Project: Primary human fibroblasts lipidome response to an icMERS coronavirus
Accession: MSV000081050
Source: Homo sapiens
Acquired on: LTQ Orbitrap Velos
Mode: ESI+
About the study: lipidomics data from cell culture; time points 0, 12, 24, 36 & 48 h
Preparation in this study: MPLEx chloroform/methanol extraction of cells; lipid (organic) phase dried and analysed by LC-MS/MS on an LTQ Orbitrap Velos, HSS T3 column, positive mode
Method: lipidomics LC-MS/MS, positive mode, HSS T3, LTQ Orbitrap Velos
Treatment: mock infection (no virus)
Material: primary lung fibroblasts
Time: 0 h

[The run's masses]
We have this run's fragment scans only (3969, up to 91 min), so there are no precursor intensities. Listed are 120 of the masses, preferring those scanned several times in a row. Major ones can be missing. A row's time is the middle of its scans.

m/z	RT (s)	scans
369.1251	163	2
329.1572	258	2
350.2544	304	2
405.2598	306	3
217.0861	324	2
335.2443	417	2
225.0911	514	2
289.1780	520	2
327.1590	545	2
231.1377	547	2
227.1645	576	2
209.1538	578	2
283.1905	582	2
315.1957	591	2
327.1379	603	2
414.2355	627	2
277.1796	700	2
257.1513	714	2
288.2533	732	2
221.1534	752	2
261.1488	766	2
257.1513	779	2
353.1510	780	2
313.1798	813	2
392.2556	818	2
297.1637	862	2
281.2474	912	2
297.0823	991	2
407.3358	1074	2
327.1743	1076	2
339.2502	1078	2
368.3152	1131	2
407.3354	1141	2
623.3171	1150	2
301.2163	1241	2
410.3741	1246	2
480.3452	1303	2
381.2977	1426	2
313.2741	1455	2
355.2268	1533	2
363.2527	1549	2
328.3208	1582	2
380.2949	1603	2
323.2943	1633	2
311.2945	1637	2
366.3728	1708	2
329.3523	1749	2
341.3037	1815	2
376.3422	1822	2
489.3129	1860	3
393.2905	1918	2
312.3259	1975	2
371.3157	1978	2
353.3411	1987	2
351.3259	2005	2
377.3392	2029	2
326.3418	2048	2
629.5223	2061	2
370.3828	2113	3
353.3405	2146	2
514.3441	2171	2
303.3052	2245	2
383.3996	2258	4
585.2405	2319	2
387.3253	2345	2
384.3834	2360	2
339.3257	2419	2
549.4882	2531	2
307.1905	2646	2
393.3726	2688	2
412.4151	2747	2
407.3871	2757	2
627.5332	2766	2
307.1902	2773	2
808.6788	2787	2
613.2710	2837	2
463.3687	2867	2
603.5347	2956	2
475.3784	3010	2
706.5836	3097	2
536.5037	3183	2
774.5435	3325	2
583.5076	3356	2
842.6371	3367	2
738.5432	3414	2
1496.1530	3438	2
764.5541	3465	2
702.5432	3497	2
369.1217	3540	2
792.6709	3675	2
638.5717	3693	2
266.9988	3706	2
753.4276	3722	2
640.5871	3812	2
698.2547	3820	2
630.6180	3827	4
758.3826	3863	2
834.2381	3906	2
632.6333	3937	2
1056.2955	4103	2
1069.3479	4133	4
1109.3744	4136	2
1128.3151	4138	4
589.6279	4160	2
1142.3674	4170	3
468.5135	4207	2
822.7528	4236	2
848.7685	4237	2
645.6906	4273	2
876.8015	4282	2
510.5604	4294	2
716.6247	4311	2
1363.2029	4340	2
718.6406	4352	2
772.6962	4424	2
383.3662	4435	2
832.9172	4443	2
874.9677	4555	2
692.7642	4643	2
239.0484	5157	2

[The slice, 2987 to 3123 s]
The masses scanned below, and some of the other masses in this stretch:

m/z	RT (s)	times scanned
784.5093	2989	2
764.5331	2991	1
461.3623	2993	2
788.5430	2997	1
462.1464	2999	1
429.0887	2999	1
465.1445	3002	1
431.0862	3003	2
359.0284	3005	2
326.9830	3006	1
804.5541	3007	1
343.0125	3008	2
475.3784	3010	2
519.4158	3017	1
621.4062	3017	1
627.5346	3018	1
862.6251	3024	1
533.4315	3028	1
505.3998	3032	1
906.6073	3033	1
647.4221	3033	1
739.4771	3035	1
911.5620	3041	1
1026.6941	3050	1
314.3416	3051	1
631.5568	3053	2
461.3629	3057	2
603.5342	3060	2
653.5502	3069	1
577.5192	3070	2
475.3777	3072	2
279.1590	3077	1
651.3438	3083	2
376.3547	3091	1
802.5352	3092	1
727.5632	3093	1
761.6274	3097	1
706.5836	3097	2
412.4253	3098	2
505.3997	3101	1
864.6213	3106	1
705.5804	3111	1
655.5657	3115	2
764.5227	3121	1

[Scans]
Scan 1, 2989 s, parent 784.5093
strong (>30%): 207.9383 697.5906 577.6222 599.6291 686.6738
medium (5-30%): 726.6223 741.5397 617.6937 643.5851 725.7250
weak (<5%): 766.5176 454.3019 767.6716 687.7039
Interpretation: The ion is C40H76NNaO10P+. This ion alone may not settle the call. Some main peaks are unassigned, so the spectrum may be mixed.

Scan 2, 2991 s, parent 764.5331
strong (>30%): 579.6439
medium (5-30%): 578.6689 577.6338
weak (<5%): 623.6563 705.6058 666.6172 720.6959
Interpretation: Best ion formula, uncertain: C40H77NO10P+. The selected precursor is its M+2 isotope peak.

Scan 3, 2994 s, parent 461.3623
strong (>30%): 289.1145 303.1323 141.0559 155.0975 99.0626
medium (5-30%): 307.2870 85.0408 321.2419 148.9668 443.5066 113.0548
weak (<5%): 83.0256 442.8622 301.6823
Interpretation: The ion is C29H49O4+. A better scan would help confirm this. Some main peaks are unassigned, so the spectrum may be mixed.

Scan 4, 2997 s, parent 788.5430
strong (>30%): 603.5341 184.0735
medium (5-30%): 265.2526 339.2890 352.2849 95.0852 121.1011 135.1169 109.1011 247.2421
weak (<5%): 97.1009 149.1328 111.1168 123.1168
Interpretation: Lipid: PS 36:2 (C42H78NO10P, [M+H]+).
Annotated peaks:
95.0852: C7H11+
97.1009: C7H13+
109.1011: C8H13+
121.1011: C9H13+
135.1169: C10H15+
247.2421: C18H31+
265.2526: C18H33O+
339.2890: C21H39O3+
352.2849: C21H38NO3+
603.5341: C39H71O4+

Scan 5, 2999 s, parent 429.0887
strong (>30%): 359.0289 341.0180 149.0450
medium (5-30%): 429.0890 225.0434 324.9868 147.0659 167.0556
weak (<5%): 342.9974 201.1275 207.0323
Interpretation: Reads as siloxane background ion. Estimated probability 0.95.

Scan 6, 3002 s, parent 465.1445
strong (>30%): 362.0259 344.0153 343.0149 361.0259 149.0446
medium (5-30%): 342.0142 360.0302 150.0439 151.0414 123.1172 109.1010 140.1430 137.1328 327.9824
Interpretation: Fragments with one fitting formula: 149.0446 C5H9O5+, 140.1430 C9H18N+, 137.1328 C10H17+, 123.1172 C9H15+, 109.1010 C8H13+.

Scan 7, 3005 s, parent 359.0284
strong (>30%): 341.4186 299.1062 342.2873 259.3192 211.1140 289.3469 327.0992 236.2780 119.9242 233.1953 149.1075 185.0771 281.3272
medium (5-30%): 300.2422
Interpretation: Fragments with one fitting formula: 149.1075 C9H13N2+.

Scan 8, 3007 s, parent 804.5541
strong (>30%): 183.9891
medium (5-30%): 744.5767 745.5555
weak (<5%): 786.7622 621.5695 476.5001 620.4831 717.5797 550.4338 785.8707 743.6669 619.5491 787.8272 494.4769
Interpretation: Best ion formula, uncertain: C46H79NO8P+.

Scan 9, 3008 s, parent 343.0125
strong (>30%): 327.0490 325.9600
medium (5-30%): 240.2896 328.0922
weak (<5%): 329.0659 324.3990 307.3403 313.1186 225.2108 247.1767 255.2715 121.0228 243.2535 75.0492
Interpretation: Reads as inorganic or metal-containing ion. A better scan would help confirm this. Estimated probability 0.77.

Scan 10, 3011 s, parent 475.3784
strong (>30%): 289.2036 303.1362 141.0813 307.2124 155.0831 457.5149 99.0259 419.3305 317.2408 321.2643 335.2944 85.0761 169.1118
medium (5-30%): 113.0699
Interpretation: The ion is C30H51O4+. A better scan would help confirm this. Some main peaks are unassigned, so the spectrum may be mixed.

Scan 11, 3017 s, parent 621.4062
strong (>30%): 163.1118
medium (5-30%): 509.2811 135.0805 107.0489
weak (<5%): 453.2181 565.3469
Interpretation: Fragments with one fitting formula: 163.1118 C11H15O+, 135.0805 C9H11O+, 107.0489 C7H7O+. Candidate ion formulas, none certain: C29H57N4O10+, score 0.19.

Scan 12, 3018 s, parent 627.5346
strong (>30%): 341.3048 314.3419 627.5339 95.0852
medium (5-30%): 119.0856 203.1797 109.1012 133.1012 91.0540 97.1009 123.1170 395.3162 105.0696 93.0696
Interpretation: Best ion formula, uncertain: C41H71O4+.
Annotated peaks:
91.0540: C7H7+
93.0696: C7H9+
95.0852: C7H11+
97.1009: C7H13+
105.0696: C8H9+
109.1012: C8H13+
119.0856: C9H11+
123.1170: C9H15+
133.1012: C10H13+
203.1797: C15H23+
341.3048: C21H41O3+
395.3162: C24H43O4+
627.5339: C41H71O4+ precursor

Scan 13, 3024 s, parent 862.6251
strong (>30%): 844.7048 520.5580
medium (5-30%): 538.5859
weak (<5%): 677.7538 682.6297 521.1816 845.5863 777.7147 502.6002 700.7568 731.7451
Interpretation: Best ion formula, uncertain: C46H88NO13+. A better scan would help confirm this. Some main peaks are unassigned, so the spectrum may be mixed.

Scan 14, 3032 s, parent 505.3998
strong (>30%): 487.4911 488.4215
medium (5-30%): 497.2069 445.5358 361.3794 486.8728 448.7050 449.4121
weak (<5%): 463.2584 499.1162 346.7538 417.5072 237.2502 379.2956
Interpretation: The ion is C30H53N2O4+. A better scan would help confirm this. Some main peaks are unassigned, so the spectrum may be mixed.

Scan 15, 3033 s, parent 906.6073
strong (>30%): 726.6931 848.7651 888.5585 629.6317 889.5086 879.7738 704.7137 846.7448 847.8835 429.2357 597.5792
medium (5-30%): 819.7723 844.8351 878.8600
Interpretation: Best ion formula, uncertain: C47H89NO13P+. A better scan would help confirm this. Some main peaks are unassigned, so the spectrum may be mixed.

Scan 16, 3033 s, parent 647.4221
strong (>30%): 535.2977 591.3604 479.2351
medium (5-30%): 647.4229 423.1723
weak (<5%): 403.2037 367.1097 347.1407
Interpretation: Neutral losses: C4H8 to 591.3604. Candidate ion formulas, none certain: C41H60O4P+, score 0.46; C31H59N4O10+, score 0.14.

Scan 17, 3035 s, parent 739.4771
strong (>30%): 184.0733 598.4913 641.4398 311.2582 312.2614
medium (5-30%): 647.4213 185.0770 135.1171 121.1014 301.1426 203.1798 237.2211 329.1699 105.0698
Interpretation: Fragments with one fitting formula: 135.1171 C10H15+, 121.1014 C9H13+, 105.0698 C8H9+.

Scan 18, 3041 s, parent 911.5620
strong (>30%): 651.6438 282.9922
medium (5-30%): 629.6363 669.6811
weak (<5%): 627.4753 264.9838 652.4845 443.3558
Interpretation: Ion C47H85NaO13P+, likely [M+Na]+ of C47H85O13P; structure open. A better scan would help confirm this. Estimated probability 0.74.

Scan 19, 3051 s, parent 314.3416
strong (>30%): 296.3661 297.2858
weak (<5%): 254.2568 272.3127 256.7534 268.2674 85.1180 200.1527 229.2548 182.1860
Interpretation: Best ion formula, uncertain: C20H44NO+. Some main peaks are unassigned, so the spectrum may be mixed.

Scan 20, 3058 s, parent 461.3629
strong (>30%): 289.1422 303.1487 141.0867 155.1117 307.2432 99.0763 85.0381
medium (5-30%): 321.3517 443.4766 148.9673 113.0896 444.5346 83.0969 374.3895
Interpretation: The ion is C29H49O4+. A better scan would help confirm this. Some main peaks are unassigned, so the spectrum may be mixed.

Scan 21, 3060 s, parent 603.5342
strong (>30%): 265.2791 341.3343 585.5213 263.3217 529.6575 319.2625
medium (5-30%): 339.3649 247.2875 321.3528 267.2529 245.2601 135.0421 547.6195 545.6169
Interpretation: Best ion formula, uncertain: C39H71O4+.

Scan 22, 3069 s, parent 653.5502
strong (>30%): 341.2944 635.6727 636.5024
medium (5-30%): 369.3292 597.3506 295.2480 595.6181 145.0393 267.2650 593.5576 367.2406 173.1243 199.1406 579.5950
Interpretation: The ion is C43H73O4+. A better scan would help confirm this. Some main peaks are unassigned, so the spectrum may be mixed.

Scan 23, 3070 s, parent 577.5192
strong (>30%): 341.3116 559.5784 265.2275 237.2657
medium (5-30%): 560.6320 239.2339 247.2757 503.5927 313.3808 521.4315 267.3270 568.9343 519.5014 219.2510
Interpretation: The ion is C37H69O4+. A better scan would help confirm this. Some main peaks are unassigned, so the spectrum may be mixed.

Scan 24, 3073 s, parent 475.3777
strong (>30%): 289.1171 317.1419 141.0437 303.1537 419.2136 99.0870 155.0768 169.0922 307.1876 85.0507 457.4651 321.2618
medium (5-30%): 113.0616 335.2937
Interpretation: The ion is C30H51O4+. A better scan would help confirm this. Some main peaks are unassigned, so the spectrum may be mixed.

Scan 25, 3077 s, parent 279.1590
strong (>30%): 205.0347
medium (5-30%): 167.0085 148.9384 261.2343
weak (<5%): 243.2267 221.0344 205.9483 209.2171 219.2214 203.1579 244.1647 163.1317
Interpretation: The ion is C16H23O4+. A better scan would help confirm this. Some main peaks are unassigned, so the spectrum may be mixed.

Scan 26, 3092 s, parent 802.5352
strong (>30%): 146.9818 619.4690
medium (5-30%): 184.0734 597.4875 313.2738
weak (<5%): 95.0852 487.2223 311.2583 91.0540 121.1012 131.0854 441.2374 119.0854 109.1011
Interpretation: The ion is C44H78NNaO8P+. Estimated probability 0.92. Class: Glycerophospholipids.
Annotated peaks:
95.0852: C7H11+
146.9818: C2H5NaO4P+
311.2583: C19H35O3+
313.2738: C19H37O3+
487.2223: C25H37NaO6P+

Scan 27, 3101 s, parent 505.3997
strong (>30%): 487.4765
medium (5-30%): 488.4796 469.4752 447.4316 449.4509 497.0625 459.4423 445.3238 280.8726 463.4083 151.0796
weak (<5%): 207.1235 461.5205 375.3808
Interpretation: Best ion formula, uncertain: C30H53N2O4+. A better scan would help confirm this. Some main peaks are unassigned, so the spectrum may be mixed.

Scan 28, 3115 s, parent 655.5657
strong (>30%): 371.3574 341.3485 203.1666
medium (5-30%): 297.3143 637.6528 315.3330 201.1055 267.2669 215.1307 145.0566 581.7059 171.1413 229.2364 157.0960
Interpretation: The ion is C43H75O4+. A better scan would help confirm this. Some main peaks are unassigned, so the spectrum may be mixed.

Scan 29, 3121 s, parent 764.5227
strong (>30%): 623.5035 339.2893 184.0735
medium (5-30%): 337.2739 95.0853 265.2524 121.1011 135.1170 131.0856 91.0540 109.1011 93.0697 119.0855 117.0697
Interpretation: The ion is C43H75NO8P+. Estimated probability 1.00. Class: Glycerophospholipids.
Annotated peaks:
91.0540: C7H7+
93.0697: C7H9+
95.0853: C7H11+
109.1011: C8H13+
117.0697: C9H9+
119.0855: C9H11+
121.1011: C9H13+
131.0856: C10H11+
135.1170: C10H15+
184.0735: C5H15NO4P+
265.2524: C18H33O+
337.2739: C21H37O3+
339.2893: C21H39O3+
623.5035: C41H67O4+

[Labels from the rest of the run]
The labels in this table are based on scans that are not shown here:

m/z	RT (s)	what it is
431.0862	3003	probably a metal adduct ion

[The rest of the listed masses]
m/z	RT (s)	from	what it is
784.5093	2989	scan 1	probably C40H76NNaO10P+ (the spectrum may be mixed)
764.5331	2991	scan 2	perhaps an isotope peak of C40H77NO10P+
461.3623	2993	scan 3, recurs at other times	probably C29H49O4+ (the spectrum may be mixed) (perhaps background, or a peak's tail)
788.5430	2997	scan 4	PS 36:2, C42H78NO10P [M+H]+
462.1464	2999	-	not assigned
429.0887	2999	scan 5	probably a siloxane background ion
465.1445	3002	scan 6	not assigned
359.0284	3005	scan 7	not assigned
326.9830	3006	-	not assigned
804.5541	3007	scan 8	tentatively C46H79NO8P+
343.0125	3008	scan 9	probably an inorganic or metal-containing ion
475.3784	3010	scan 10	probably C30H51O4+ (the spectrum may be mixed)
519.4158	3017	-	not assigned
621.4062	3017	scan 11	not assigned
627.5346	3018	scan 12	tentatively C41H71O4+
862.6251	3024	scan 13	tentatively C46H88NO13+ (the spectrum may be mixed)
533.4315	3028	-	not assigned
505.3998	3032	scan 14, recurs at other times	probably C30H53N2O4+ (the spectrum may be mixed) (perhaps background, or a peak's tail)
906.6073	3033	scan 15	tentatively C47H89NO13P+ (the spectrum may be mixed)
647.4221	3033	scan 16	not assigned
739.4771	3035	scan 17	not assigned
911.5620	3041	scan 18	probably C47H85O13P [M+Na]+
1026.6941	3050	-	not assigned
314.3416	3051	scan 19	tentatively C20H44NO+ (the spectrum may be mixed)
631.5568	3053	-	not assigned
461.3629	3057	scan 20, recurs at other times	probably C29H49O4+ (the spectrum may be mixed) (perhaps background, or a peak's tail)
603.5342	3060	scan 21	tentatively C39H71O4+
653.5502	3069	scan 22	probably C43H73O4+ (the spectrum may be mixed)
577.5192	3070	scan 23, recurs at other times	probably C37H69O4+ (the spectrum may be mixed) (perhaps background, or a peak's tail)
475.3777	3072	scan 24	probably C30H51O4+ (the spectrum may be mixed)
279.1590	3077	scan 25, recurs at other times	probably C16H23O4+ (the spectrum may be mixed) (perhaps background, or a peak's tail)
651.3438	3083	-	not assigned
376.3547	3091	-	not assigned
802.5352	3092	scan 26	C44H78NNaO8P+
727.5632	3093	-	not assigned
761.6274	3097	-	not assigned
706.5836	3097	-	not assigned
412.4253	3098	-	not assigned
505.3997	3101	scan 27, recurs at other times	tentatively C30H53N2O4+ (the spectrum may be mixed) (perhaps background, or a peak's tail)
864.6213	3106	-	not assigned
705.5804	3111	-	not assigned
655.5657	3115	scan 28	probably C43H75O4+ (the spectrum may be mixed)
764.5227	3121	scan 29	C43H75NO8P+